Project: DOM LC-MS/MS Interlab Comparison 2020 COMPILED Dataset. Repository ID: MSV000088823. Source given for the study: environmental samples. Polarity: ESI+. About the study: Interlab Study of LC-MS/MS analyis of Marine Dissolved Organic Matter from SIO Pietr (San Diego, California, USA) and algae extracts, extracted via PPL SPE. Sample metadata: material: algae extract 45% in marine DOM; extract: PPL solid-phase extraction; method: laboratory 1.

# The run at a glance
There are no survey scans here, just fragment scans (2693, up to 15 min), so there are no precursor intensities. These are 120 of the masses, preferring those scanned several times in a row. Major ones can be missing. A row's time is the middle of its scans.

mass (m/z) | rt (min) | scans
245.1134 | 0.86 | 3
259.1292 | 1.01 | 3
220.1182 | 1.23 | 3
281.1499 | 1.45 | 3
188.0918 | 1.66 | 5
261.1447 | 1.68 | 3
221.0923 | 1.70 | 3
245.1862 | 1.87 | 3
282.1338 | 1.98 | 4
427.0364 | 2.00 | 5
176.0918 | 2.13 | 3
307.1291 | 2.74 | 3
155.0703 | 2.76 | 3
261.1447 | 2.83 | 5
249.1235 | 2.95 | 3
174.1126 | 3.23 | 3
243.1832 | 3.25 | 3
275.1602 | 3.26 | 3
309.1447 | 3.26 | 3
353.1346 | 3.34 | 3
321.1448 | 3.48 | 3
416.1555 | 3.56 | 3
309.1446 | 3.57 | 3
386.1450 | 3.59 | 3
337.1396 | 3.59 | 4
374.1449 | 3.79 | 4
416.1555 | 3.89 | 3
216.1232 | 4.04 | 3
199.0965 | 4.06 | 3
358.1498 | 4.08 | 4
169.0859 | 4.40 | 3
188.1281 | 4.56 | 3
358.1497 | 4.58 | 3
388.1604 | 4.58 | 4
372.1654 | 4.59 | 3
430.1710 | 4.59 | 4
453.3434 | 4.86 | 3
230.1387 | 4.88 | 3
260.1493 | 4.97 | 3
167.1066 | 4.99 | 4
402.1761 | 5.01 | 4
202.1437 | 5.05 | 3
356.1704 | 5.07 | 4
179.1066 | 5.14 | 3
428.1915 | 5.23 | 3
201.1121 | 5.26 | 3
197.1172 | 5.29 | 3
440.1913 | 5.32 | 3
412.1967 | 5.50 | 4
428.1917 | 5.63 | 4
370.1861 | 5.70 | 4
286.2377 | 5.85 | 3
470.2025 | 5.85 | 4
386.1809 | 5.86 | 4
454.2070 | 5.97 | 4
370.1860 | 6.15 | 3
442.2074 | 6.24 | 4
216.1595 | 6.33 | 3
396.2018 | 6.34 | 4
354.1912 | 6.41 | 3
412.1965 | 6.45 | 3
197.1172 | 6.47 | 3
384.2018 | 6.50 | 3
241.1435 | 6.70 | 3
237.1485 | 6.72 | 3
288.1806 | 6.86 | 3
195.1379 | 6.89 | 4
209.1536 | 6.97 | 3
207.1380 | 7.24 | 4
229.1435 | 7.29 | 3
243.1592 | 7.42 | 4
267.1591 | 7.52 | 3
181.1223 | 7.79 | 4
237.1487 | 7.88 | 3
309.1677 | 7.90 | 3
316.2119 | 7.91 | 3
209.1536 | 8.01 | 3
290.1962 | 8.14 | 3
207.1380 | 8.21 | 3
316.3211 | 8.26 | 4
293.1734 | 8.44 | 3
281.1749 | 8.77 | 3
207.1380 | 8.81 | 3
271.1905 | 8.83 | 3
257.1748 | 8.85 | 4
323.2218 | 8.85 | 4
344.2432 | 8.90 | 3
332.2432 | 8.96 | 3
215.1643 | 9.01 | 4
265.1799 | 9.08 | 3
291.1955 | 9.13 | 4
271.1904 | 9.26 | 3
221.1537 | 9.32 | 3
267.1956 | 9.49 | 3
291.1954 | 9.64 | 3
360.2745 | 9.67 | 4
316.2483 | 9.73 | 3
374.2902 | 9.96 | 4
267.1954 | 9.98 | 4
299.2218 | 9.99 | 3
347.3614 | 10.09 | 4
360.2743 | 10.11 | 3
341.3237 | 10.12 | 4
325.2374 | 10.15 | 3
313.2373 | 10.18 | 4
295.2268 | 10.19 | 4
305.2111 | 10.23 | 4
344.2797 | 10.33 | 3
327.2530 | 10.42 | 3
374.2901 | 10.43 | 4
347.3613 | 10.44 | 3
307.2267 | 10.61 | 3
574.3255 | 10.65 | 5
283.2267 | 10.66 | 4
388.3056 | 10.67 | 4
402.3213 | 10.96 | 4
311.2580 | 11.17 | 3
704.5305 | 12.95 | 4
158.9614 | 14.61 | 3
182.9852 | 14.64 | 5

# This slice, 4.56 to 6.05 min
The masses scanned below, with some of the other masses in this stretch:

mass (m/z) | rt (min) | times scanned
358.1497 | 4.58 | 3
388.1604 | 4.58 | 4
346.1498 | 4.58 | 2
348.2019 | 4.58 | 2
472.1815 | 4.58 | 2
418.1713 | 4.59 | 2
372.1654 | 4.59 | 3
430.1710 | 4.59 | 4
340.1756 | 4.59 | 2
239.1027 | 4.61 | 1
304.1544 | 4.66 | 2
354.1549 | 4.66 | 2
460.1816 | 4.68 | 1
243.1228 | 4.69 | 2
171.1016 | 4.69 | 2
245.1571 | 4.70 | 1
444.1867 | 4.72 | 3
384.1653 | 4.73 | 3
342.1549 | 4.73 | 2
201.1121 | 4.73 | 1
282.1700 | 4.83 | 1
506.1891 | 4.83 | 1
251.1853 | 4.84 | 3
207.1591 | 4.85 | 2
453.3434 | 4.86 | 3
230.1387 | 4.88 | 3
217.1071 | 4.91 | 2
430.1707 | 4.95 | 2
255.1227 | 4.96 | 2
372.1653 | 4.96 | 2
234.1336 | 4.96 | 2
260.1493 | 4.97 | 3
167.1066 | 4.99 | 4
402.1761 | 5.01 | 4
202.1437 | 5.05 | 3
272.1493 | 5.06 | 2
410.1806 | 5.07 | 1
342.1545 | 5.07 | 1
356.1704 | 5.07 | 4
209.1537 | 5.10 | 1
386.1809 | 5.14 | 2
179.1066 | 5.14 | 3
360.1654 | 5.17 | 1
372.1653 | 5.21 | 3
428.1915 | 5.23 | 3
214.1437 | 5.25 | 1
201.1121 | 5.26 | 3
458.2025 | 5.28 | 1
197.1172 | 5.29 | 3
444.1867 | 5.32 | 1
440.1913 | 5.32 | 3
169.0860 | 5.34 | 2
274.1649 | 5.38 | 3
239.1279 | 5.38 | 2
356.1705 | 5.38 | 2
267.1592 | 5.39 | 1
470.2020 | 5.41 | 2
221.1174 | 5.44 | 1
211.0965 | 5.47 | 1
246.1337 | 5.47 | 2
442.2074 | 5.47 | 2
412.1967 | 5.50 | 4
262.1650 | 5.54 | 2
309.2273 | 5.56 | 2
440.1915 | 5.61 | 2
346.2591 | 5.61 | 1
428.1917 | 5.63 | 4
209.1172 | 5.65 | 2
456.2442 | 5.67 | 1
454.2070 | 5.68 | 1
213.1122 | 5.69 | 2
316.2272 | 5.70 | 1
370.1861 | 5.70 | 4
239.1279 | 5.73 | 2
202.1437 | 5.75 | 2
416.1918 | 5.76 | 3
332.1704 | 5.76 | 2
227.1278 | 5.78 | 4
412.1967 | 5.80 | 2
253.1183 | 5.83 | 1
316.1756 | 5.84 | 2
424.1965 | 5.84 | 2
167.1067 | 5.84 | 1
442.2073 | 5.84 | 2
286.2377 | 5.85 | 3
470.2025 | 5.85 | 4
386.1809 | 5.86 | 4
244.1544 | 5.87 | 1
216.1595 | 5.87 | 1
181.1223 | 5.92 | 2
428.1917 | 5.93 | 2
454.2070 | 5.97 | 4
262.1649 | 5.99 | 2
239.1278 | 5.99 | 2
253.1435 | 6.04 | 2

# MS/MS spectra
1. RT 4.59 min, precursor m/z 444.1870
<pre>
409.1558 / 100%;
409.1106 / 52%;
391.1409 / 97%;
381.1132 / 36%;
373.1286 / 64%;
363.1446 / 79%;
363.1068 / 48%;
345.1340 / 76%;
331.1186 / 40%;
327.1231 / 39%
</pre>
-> C20H30NO10+; most likely C20H26O10 as [M+NH4]+. No structure assigned.
Fragment ions: m/z 327.1231 C19H19O5+; m/z 331.1186 C18H19O6+; m/z 345.1340 C19H21O6+; m/z 363.1068 C18H19O8+; m/z 363.1446 C19H23O7+; m/z 373.1286 C20H21O7+

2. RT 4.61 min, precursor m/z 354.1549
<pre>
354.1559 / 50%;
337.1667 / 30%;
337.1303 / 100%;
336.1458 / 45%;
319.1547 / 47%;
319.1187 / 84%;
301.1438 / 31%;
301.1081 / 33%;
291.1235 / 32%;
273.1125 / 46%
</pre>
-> Ion formula C17H24NO7+; adduct and structure open.
Fragment ions: m/z 273.1125 C16H17O4+; m/z 291.1235 C16H19O5+ (loss of CH5NO2); m/z 301.1081 C17H17O5+ (loss of 2 H2O + NH3); m/z 319.1187 C17H19O6+ (loss of H2O + NH3); m/z 354.1559 C17H24NO7+ precursor

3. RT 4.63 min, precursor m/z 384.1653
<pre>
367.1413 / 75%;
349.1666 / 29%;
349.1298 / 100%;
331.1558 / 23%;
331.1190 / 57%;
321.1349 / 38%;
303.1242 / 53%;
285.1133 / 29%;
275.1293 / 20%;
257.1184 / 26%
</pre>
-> C18H26NO8+; most likely C18H22O8 as [M+NH4]+. No structure assigned.

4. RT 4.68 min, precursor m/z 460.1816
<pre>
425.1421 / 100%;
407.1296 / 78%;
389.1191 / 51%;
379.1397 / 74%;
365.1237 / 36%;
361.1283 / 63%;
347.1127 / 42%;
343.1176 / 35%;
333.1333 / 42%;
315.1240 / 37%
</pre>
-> Ion formula C20H30NO11+; adduct and structure open.
Fragment ions: m/z 315.1240 C18H19O5+; m/z 333.1333 C18H21O6+; m/z 343.1176 C19H19O6+; m/z 347.1127 C18H19O7+; m/z 361.1283 C19H21O7+; m/z 365.1237 C18H21O8+; m/z 379.1397 C19H23O8+

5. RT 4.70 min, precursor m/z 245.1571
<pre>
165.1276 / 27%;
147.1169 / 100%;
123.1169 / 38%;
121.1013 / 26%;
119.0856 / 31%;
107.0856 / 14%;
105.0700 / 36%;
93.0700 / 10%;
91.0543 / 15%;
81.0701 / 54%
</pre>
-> Formula candidates: C13H25O2S+, score 0.88. If C13H25O2S+: fragments: 165.1276 C11H17O+, 147.1169 C11H15+, 123.1169 C9H15+, 119.0856 C9H11+, 107.0856 C8H11+, 105.0700 C8H9+, 93.0700 C7H9+, 91.0543 C7H7+, 81.0701 C6H9+. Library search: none.

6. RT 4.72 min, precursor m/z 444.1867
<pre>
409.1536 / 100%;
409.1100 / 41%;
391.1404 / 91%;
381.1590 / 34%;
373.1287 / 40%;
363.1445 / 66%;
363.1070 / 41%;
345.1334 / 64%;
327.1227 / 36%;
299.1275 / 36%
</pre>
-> C20H30NO10+; most likely C20H26O10 as [M+NH4]+. No structure assigned.
Fragment ions: m/z 299.1275 C18H19O4+; m/z 327.1227 C19H19O5+; m/z 345.1334 C19H21O6+; m/z 363.1070 C18H19O8+; m/z 363.1445 C19H23O7+; m/z 373.1287 C20H21O7+; m/z 391.1404 C20H23O8+ (loss of 2 H2O + NH3)

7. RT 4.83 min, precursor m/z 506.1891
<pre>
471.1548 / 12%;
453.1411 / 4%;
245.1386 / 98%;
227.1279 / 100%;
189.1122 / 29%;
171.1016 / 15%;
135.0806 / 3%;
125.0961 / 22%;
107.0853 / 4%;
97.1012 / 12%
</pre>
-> A weak lead: SQMG 9:1;O2, C18H32O13S, [M+NH4]+.
Fragment ions: m/z 97.1012 C7H13+; m/z 107.0853 C8H11+; m/z 125.0961 C8H13O+; m/z 171.1016 C9H15O3+; m/z 189.1122 C9H17O4+; m/z 227.1279 C12H19O4+; m/z 245.1386 C12H21O5+; m/z 471.1548 C18H31O12S+ (loss of H2O + NH3)

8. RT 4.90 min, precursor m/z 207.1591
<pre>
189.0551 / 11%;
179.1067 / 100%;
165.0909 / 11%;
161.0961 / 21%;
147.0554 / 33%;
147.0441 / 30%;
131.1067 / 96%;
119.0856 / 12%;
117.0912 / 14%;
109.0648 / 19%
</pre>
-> C10H23O4+; most likely C10H22O4 as [M+H]+. No structure assigned. Much of the strong signal is not assigned to this ion.

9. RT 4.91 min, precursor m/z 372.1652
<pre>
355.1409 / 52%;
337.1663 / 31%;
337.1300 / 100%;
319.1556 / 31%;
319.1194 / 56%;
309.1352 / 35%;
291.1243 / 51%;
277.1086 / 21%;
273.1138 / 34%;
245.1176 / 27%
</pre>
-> C17H26NO8+; most likely C17H22O8 as [M+NH4]+. No structure assigned.

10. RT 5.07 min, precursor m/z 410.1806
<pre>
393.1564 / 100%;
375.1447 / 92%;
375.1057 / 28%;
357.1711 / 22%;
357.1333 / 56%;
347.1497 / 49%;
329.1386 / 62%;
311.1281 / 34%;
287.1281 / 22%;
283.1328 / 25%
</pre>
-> C20H28NO8+; most likely C20H24O8 as [M+NH4]+. No structure assigned.
Fragment ions: m/z 283.1328 C18H19O3+; m/z 287.1281 C17H19O4+; m/z 311.1281 C19H19O4+; m/z 329.1386 C19H21O5+; m/z 347.1497 C19H23O6+ (loss of CH5NO2); m/z 357.1333 C20H21O6+ (loss of 2 H2O + NH3); m/z 375.1447 C20H23O7+ (loss of H2O + NH3)

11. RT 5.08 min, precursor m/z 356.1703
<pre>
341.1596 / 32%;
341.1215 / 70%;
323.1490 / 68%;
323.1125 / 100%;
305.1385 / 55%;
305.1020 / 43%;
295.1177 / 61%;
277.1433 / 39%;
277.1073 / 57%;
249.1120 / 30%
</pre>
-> Best ion formula, uncertain: C17H26NO7+.
Fragment ions: m/z 249.1120 C14H17O4+; m/z 277.1073 C15H17O5+; m/z 277.1433 C16H21O4+ (loss of CH5NO3); m/z 295.1177 C15H19O6+ (loss of C2H7NO)

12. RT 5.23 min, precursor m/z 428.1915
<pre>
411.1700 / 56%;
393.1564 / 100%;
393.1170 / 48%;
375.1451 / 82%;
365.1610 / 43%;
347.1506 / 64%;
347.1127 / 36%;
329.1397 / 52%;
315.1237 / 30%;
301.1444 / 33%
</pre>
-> C20H30NO9+; most likely C20H26O9 as [M+NH4]+. No structure assigned.
Fragment ions: m/z 301.1444 C18H21O4+; m/z 315.1237 C18H19O5+; m/z 329.1397 C19H21O5+; m/z 347.1127 C18H19O7+; m/z 365.1610 C19H25O7+ (loss of CH5NO2); m/z 375.1451 C20H23O7+ (loss of 2 H2O + NH3)

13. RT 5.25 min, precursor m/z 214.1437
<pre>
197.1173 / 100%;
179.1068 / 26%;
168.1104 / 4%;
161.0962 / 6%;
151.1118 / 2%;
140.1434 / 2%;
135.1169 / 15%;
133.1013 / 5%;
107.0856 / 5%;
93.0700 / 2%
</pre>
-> [M+NH4]+ of C11H16O3, probably Loliolide, CC1(C)CC(O)CC2(C)OC(=O)C=C12.
Fragment ions: m/z 107.0856 C8H11+; m/z 133.1013 C10H13+; m/z 135.1169 C10H15+ (loss of CH5NO3); m/z 161.0962 C11H13O+ (loss of 2 H2O + NH3); m/z 179.1068 C11H15O2+ (loss of H2O + NH3); m/z 197.1173 C11H17O3+ (loss of NH3)
Possible structures for C11H16O3 [M+NH4]+ (probability): 0.77 Loliolide, CC1(C)CC(O)CC2(C)OC(=O)C=C12; 0.07 8-hydroxy-5,5-dimethyl-4-oxatricyclo[5.2.1.02,6]decan-3-one, CC1(C)OC(=O)C2C3CC(O)C(C3)C21; 0.16 something else

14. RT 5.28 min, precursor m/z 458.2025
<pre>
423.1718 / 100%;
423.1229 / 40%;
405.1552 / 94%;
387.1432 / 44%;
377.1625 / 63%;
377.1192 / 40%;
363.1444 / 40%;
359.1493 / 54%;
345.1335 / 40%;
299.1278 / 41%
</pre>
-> C21H32NO10+; most likely C21H28O10 as [M+NH4]+. No structure assigned.
Fragment ions: m/z 299.1278 C18H19O4+; m/z 345.1335 C19H21O6+; m/z 359.1493 C20H23O6+; m/z 363.1444 C19H23O7+; m/z 387.1432 C21H23O7+; m/z 405.1552 C21H25O8+ (loss of 2 H2O + NH3)

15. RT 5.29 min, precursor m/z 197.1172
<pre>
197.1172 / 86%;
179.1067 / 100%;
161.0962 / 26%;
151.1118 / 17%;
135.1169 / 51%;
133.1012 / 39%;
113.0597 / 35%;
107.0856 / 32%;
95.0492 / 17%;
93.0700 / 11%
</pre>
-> Elutes with scan 13, and the two masses fit one molecule, C11H16O3, as [M+NH4]+ there and [M+H]+ here. [M+H]+ of Loliolide (C11H16O3); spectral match. CC1(C)CC(O)CC2(C)OC(=O)C=C12. Compound class: Benzofurans.
Fragment ions: m/z 93.0700 C7H9+; m/z 95.0492 C6H7O+; m/z 107.0856 C8H11+ (loss of C3H6O3); m/z 113.0597 C6H9O2+ (loss of C5H8O); m/z 133.1012 C10H13+ (loss of CH2O2 + H2O); m/z 135.1169 C10H15+ (loss of CH2O3); m/z 151.1118 C10H15O+ (loss of CH2O2); m/z 161.0962 C11H13O+ (loss of 2 H2O); m/z 179.1067 C11H15O2+ (loss of H2O); m/z 197.1172 C11H17O3+ precursor

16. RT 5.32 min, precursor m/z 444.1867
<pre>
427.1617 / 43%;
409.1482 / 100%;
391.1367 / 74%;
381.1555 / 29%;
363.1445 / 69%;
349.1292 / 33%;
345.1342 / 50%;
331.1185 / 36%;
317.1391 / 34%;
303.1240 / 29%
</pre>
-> C20H30NO10+; most likely C20H26O10 as [M+NH4]+. No structure assigned.

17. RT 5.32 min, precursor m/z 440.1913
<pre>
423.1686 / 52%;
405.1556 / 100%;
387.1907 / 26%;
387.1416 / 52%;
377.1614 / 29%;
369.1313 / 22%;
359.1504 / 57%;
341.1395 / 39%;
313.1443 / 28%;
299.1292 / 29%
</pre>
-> C21H30NO9+; most likely C21H26O9 as [M+NH4]+. No structure assigned.

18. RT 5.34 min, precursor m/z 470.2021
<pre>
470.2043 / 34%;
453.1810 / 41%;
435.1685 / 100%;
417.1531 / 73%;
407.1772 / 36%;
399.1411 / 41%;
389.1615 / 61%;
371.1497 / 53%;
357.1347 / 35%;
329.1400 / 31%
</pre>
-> C22H32NO10+; most likely C22H28O10 as [M+NH4]+. No structure assigned.

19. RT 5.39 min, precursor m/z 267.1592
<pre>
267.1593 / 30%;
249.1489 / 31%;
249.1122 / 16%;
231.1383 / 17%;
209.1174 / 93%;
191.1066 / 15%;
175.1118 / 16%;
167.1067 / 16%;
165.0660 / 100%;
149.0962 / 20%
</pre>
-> C15H23O4+; most likely C15H22O4 as [M+H]+. No structure assigned.
Fragment ions: m/z 149.0962 C10H13O+; m/z 167.1067 C10H15O2+; m/z 175.1118 C12H15O+ (loss of C3H8O3); m/z 191.1066 C12H15O2+ (loss of C3H8O2); m/z 209.1174 C12H17O3+ (loss of C3H6O); m/z 231.1383 C15H19O2+ (loss of 2 H2O); m/z 249.1489 C15H21O3+ (loss of H2O); m/z 267.1593 C15H23O4+ precursor
Possible structures for C15H22O4 [M+H]+ (probability): 0.20 CC1=COC2OC3(C)CCC4C(C)CCC1C24OO3; 0.80 something else

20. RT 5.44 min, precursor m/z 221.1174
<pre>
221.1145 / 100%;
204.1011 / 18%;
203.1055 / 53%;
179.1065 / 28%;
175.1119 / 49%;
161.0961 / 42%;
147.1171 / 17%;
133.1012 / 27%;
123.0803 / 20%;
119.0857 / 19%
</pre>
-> Losses from the precursor: C2H2O to 179.1065, CH2O2 to 175.1119, C2H4O2 to 161.0961, C2H2O3 to 147.1171. By mass alone: 147.1171 C11H15+, 133.1012 C10H13+, 123.0803 C8H11O+, 119.0857 C9H11+. Formula: undetermined. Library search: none.

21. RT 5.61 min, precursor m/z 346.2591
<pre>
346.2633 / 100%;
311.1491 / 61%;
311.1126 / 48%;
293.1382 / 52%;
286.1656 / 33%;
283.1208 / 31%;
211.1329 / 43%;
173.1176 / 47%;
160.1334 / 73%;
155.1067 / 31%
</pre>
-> By mass alone: 173.1176 C9H17O3+, 160.1334 C8H18NO2+, 155.1067 C9H15O2+. Formula: undetermined. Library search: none.

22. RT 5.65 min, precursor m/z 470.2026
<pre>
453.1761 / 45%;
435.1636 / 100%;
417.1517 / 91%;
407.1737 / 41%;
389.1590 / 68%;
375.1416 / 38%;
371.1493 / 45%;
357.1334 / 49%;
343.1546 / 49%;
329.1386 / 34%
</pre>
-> C22H32NO10+; most likely C22H28O10 as [M+NH4]+. No structure assigned.
Fragment ions: m/z 329.1386 C19H21O5+; m/z 343.1546 C20H23O5+; m/z 357.1334 C20H21O6+; m/z 371.1493 C21H23O6+; m/z 389.1590 C21H25O7+; m/z 453.1761 C22H29O10+ (loss of NH3)

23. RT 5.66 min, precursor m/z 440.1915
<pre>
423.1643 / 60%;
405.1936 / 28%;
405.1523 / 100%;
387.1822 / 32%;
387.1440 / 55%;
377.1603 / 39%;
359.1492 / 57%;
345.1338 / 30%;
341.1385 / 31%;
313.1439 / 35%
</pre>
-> C21H30NO9+; most likely C21H26O9 as [M+NH4]+. No structure assigned.
Fragment ions: m/z 313.1439 C19H21O4+; m/z 341.1385 C20H21O5+; m/z 345.1338 C19H21O6+; m/z 359.1492 C20H23O6+; m/z 377.1603 C20H25O7+ (loss of CH5NO2); m/z 387.1440 C21H23O7+ (loss of 2 H2O + NH3); m/z 423.1643 C21H27O9+ (loss of NH3)

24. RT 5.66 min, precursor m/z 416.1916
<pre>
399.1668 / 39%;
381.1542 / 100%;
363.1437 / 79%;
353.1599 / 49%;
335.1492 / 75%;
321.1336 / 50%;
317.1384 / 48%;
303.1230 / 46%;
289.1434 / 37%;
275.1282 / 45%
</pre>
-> C19H30NO9+; most likely C19H26O9 as [M+NH4]+. No structure assigned.
Fragment ions: m/z 275.1282 C16H19O4+; m/z 289.1434 C17H21O4+; m/z 303.1230 C17H19O5+; m/z 317.1384 C18H21O5+; m/z 321.1336 C17H21O6+; m/z 335.1492 C18H23O6+; m/z 353.1599 C18H25O7+ (loss of CH5NO2); m/z 363.1437 C19H23O7+ (loss of 2 H2O + NH3); m/z 381.1542 C19H25O8+ (loss of H2O + NH3)

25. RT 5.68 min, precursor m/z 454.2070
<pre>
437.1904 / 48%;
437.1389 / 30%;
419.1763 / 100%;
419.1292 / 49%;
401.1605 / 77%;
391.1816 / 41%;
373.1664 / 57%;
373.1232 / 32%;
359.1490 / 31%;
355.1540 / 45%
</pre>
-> Ion formula C22H32NO9+; adduct and structure open.
Fragment ions: m/z 355.1540 C21H23O5+; m/z 359.1490 C20H23O6+; m/z 401.1605 C22H25O7+ (loss of 2 H2O + NH3)

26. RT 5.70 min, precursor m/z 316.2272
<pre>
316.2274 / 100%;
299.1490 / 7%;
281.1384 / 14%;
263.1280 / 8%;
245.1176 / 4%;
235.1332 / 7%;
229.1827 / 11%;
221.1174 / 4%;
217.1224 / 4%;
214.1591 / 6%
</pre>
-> Best ion formula, uncertain: C20H30NO2+. This spectrum alone may not be enough to confirm it.

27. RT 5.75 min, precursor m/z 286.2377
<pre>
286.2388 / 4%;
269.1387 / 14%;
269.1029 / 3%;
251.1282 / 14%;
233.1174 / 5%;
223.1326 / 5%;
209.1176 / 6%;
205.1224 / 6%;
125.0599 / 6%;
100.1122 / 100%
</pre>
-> Best ion formula, uncertain: C16H32NO3+.
Fragment ions: m/z 100.1122 C6H14N+; m/z 125.0599 C7H9O2+; m/z 286.2388 C16H32NO3+ precursor

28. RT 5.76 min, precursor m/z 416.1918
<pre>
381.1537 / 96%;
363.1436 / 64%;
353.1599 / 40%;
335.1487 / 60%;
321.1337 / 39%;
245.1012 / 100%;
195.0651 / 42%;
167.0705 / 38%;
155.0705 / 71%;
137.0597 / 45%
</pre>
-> C19H30NO9+; most likely C19H26O9 as [M+NH4]+. No structure assigned.
Fragment ions: m/z 137.0597 C8H9O2+; m/z 155.0705 C8H11O3+; m/z 167.0705 C9H11O3+; m/z 195.0651 C10H11O4+; m/z 321.1337 C17H21O6+; m/z 335.1487 C18H23O6+; m/z 353.1599 C18H25O7+ (loss of CH5NO2); m/z 363.1436 C19H23O7+ (loss of 2 H2O + NH3); m/z 381.1537 C19H25O8+ (loss of H2O + NH3)

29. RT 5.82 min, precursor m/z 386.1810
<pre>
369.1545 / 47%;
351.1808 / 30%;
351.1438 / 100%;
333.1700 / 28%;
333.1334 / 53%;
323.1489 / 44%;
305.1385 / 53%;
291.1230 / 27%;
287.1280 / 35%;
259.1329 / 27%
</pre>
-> C18H28NO8+; most likely C18H24O8 as [M+NH4]+. No structure assigned.
Fragment ions: m/z 259.1329 C16H19O3+; m/z 287.1280 C17H19O4+; m/z 291.1230 C16H19O5+; m/z 305.1385 C17H21O5+; m/z 323.1489 C17H23O6+ (loss of CH5NO2); m/z 333.1334 C18H21O6+ (loss of 2 H2O + NH3); m/z 351.1438 C18H23O7+ (loss of H2O + NH3); m/z 369.1545 C18H25O8+ (loss of NH3)

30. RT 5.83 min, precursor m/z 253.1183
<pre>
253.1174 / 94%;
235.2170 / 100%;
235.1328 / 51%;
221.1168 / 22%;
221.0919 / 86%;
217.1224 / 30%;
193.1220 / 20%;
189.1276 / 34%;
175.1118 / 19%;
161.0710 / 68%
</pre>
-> C12H17N2O4+; most likely C12H16N2O4 as [M+H]+. No structure assigned.
Fragment ions: m/z 161.0710 C9H9N2O+ (loss of C3H8O3); m/z 221.0919 C11H13N2O3+ (loss of CH4O); m/z 253.1174 C12H17N2O4+ precursor

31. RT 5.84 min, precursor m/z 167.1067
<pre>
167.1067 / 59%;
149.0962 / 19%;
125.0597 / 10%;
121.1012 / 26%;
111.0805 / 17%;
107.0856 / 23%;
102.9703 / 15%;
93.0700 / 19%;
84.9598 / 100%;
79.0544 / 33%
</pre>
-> Ion formula C10H15O2+; adduct and structure open.
Fragment ions: m/z 79.0544 C6H7+ (loss of C4H8O2); m/z 93.0700 C7H9+ (loss of C3H6O2); m/z 107.0856 C8H11+ (loss of C2H4O2); m/z 111.0805 C7H11O+ (loss of C3H4O); m/z 125.0597 C7H9O2+ (loss of C3H6); m/z 149.0962 C10H13O+ (loss of H2O); m/z 167.1067 C10H15O2+ precursor

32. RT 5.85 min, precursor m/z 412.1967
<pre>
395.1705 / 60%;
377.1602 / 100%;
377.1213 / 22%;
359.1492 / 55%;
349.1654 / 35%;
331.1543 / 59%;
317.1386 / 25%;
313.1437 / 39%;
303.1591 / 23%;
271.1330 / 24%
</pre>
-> C20H30NO8+; most likely C20H26O8 as [M+NH4]+. No structure assigned.
Fragment ions: m/z 271.1330 C17H19O3+; m/z 303.1591 C18H23O4+; m/z 313.1437 C19H21O4+; m/z 317.1386 C18H21O5+; m/z 331.1543 C19H23O5+; m/z 349.1654 C19H25O6+ (loss of CH5NO2); m/z 359.1492 C20H23O6+ (loss of 2 H2O + NH3); m/z 377.1602 C20H25O7+ (loss of H2O + NH3); m/z 395.1705 C20H27O8+ (loss of NH3)

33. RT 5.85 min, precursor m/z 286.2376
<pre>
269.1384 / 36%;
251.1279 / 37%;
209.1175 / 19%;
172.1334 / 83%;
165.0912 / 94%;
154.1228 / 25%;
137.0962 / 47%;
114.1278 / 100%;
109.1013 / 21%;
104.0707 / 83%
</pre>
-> C16H32NO3+; most likely C16H31NO3 as [M+H]+. No structure assigned.
Fragment ions: m/z 104.0707 C4H10NO2+; m/z 109.1013 C8H13+; m/z 114.1278 C7H16N+; m/z 137.0962 C9H13O+; m/z 154.1228 C9H16NO+; m/z 172.1334 C9H18NO2+

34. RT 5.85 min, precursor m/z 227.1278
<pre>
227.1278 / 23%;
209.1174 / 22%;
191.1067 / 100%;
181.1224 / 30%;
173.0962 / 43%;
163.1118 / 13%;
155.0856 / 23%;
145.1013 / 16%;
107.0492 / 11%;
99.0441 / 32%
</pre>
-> Ion formula C12H19O4+; adduct and structure open.
Fragment ions: m/z 99.0441 C5H7O2+; m/z 107.0492 C7H7O+; m/z 145.1013 C11H13+; m/z 155.0856 C12H11+; m/z 163.1118 C11H15O+ (loss of CH2O2 + H2O); m/z 173.0962 C12H13O+ (loss of 3 H2O); m/z 181.1224 C11H17O2+ (loss of CH2O2); m/z 191.1067 C12H15O2+ (loss of 2 H2O); m/z 209.1174 C12H17O3+ (loss of H2O); m/z 227.1278 C12H19O4+ precursor

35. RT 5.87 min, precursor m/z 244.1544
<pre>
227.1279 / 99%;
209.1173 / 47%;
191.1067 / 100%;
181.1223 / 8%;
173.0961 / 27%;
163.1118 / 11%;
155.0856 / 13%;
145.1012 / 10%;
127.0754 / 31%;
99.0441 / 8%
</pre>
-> Ion formula C12H22NO4+; adduct and structure open.
Fragment ions: m/z 99.0441 C5H7O2+; m/z 127.0754 C7H11O2+; m/z 145.1012 C11H13+; m/z 155.0856 C12H11+; m/z 163.1118 C11H15O+; m/z 173.0961 C12H13O+; m/z 181.1223 C11H17O2+ (loss of CH5NO2); m/z 191.1067 C12H15O2+ (loss of 2 H2O + NH3); m/z 209.1173 C12H17O3+ (loss of H2O + NH3); m/z 227.1279 C12H19O4+ (loss of NH3)

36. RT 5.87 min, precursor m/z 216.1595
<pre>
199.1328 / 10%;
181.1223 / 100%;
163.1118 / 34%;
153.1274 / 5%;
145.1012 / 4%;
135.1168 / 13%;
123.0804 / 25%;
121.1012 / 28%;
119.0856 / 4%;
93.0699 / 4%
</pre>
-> C11H22NO3+; most likely C11H18O3 as [M+NH4]+. No structure assigned.
Fragment ions: m/z 123.0804 C8H11O+; m/z 135.1168 C10H15+; m/z 145.1012 C11H13+; m/z 153.1274 C10H17O+ (loss of CH5NO2); m/z 163.1118 C11H15O+ (loss of 2 H2O + NH3); m/z 181.1223 C11H17O2+ (loss of H2O + NH3); m/z 199.1328 C11H19O3+ (loss of NH3)
Possible structures for C11H18O3 [M+NH4]+ (probability): 0.30 5-(6-oxoheptyl)oxolan-2-one, CC(=O)CCCCCC1CCC(=O)O1; 0.12 undecane-2,5,10-trione, CC(=O)CCCCC(=O)CCC(C)=O; 0.04 CC(=O)CCCCC1OC(=O)CC1C (in silico); 0.54 something else

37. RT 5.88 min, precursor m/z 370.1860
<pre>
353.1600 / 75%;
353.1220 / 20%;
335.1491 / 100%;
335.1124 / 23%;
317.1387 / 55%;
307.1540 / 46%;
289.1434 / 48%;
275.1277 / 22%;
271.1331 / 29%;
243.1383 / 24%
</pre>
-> C18H28NO7+; most likely C18H24O7 as [M+NH4]+. No structure assigned.
Fragment ions: m/z 243.1383 C16H19O2+; m/z 271.1331 C17H19O3+; m/z 275.1277 C16H19O4+; m/z 289.1434 C17H21O4+; m/z 307.1540 C17H23O5+ (loss of CH5NO2); m/z 317.1387 C18H21O5+ (loss of 2 H2O + NH3); m/z 335.1491 C18H23O6+ (loss of H2O + NH3); m/z 353.1600 C18H25O7+ (loss of NH3)

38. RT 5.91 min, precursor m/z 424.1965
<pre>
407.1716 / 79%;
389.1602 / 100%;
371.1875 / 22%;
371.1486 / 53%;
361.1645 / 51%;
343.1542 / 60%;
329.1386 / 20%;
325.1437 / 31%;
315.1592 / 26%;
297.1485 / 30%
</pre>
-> Ion formula C21H30NO8+; adduct and structure open.
Fragment ions: m/z 297.1485 C19H21O3+; m/z 315.1592 C19H23O4+; m/z 325.1437 C20H21O4+; m/z 329.1386 C19H21O5+; m/z 343.1542 C20H23O5+; m/z 361.1645 C20H25O6+ (loss of CH5NO2); m/z 371.1486 C21H23O6+ (loss of 2 H2O + NH3); m/z 389.1602 C21H25O7+ (loss of H2O + NH3); m/z 407.1716 C21H27O8+ (loss of NH3)

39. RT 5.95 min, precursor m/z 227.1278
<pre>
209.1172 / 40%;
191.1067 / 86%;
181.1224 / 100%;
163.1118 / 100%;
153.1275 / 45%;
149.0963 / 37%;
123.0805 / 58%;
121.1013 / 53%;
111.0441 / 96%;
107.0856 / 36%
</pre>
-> The ion is best explained as C12H19O4+.
Fragment ions: m/z 107.0856 C8H11+; m/z 111.0441 C6H7O2+; m/z 123.0805 C8H11O+; m/z 149.0963 C10H13O+ (loss of C2H6O3); m/z 153.1275 C10H17O+ (loss of C2H2O3); m/z 163.1118 C11H15O+ (loss of CH2O2 + H2O); m/z 181.1224 C11H17O2+ (loss of CH2O2); m/z 191.1067 C12H15O2+ (loss of 2 H2O); m/z 209.1172 C12H17O3+ (loss of H2O)

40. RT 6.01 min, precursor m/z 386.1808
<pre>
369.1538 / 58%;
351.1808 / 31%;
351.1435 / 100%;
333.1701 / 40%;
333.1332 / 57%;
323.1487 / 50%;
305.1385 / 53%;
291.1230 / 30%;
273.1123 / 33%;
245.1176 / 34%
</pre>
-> C18H28NO8+; most likely C18H24O8 as [M+NH4]+. No structure assigned.
Fragment ions: m/z 245.1176 C15H17O3+; m/z 273.1123 C16H17O4+; m/z 291.1230 C16H19O5+; m/z 305.1385 C17H21O5+; m/z 323.1487 C17H23O6+ (loss of CH5NO2); m/z 333.1332 C18H21O6+ (loss of 2 H2O + NH3); m/z 351.1435 C18H23O7+ (loss of H2O + NH3); m/z 369.1538 C18H25O8+ (loss of NH3)

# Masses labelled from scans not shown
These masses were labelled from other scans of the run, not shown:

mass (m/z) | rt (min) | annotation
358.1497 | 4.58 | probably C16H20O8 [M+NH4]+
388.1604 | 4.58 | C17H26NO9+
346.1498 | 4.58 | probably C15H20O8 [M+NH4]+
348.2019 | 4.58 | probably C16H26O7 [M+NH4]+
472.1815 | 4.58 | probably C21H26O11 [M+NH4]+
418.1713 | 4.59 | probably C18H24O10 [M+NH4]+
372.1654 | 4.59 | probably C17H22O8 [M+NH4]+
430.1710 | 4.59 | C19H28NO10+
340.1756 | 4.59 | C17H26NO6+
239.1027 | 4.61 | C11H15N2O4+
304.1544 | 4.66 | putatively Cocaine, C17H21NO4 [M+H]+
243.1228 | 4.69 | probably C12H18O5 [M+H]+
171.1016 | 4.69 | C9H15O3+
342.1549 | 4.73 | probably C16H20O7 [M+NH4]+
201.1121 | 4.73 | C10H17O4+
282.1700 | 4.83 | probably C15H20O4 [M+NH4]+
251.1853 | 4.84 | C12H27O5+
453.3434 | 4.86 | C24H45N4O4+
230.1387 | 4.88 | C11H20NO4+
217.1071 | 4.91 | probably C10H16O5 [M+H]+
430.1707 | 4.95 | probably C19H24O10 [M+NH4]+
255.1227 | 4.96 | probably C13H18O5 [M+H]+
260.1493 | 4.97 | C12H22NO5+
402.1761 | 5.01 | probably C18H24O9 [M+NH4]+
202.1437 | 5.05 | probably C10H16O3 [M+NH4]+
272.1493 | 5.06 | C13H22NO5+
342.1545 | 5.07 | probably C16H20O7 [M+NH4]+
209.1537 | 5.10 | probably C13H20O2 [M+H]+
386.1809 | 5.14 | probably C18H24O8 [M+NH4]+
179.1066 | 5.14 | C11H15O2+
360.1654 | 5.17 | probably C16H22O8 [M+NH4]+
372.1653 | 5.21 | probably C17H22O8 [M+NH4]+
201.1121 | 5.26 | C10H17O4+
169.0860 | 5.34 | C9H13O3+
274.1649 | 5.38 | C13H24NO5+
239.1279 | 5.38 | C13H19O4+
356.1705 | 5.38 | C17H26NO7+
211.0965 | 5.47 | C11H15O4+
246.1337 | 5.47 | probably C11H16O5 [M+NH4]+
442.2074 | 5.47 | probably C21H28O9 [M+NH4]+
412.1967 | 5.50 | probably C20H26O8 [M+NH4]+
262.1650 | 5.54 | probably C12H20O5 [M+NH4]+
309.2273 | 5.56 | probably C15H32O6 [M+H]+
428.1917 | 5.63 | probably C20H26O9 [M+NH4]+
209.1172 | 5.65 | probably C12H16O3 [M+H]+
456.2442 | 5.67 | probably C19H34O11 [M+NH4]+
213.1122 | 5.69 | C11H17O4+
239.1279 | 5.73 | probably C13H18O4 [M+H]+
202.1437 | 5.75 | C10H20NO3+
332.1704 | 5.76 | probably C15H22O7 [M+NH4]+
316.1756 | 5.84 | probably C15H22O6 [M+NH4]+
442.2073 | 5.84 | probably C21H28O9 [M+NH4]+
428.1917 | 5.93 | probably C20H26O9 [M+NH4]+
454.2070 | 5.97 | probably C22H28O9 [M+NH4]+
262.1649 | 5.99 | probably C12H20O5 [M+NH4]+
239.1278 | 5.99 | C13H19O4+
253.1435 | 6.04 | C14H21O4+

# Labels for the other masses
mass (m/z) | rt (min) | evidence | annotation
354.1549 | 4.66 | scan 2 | C17H24NO7+
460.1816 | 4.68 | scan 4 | C20H30NO11+
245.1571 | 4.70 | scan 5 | unknown
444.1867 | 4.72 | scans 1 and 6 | probably C20H26O10 [M+NH4]+
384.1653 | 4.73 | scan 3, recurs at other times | probably C18H22O8 [M+NH4]+ (perhaps background, or a peak's tail)
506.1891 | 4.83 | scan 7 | tentatively SQMG 9:1;O2, C18H32O13S [M+NH4]+
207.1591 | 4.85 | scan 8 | probably C10H22O4 [M+H]+ (the spectrum may be mixed)
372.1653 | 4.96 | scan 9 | probably C17H22O8 [M+NH4]+
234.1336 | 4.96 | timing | probably [M+NH4]+ of the molecule that gives 217.1071 (C10H16O5)
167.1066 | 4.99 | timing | probably [M+H-H2O]+ of the molecule that gives 202.1437 (C10H16O3)
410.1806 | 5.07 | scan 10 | probably C20H24O8 [M+NH4]+
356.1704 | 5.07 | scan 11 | tentatively C17H26NO7+
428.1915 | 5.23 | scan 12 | probably C20H26O9 [M+NH4]+
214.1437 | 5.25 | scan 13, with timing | probably [M+NH4]+ of the molecule that gives 197.1172 (putatively Loliolide)
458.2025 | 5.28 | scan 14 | probably C21H28O10 [M+NH4]+
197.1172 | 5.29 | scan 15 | putatively Loliolide, C11H16O3 [M+H]+
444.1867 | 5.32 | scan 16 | probably C20H26O10 [M+NH4]+
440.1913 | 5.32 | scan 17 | probably C21H26O9 [M+NH4]+
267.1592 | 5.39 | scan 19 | probably C15H22O4 [M+H]+
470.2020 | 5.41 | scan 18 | probably C22H28O10 [M+NH4]+
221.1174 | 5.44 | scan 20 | unknown
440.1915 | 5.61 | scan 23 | probably C21H26O9 [M+NH4]+
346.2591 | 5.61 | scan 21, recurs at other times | unknown (perhaps background, or a peak's tail)
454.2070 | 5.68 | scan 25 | C22H32NO9+
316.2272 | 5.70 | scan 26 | tentatively C20H30NO2+
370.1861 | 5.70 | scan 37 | probably C18H24O7 [M+NH4]+
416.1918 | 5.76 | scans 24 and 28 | probably C19H26O9 [M+NH4]+
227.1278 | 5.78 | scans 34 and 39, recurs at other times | C12H19O4+ (perhaps background, or a peak's tail)
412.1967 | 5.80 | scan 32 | probably C20H26O8 [M+NH4]+
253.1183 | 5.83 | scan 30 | probably C12H16N2O4 [M+H]+
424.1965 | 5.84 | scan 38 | C21H30NO8+
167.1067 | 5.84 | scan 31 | C10H15O2+
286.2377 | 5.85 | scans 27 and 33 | probably C16H31NO3 [M+H]+
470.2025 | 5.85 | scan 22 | probably C22H28O10 [M+NH4]+
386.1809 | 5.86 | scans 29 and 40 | probably C18H24O8 [M+NH4]+
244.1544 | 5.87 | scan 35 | C12H22NO4+
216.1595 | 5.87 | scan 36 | probably C11H18O3 [M+NH4]+
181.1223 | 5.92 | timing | probably [M+H-H2O]+ of the molecule that gives 216.1595 (C11H18O3)

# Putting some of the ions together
- At 4.91 min, 2 masses probably come from one molecule, C10H16O5: 217.1071 [M+H]+ and 234.1336 [M+NH4]+.
- At 5.05 min, 2 masses probably come from one molecule, C10H16O3: 202.1437 [M+NH4]+ and 167.1066 [M+H-H2O]+.
- At 5.29 min, 2 masses probably come from one molecule, putatively Loliolide (C11H16O3): 197.1172 [M+H]+ and 214.1437 [M+NH4]+.
- At 5.87 min, 2 masses probably come from one molecule, C11H18O3: 216.1595 [M+NH4]+ and 181.1223 [M+H-H2O]+.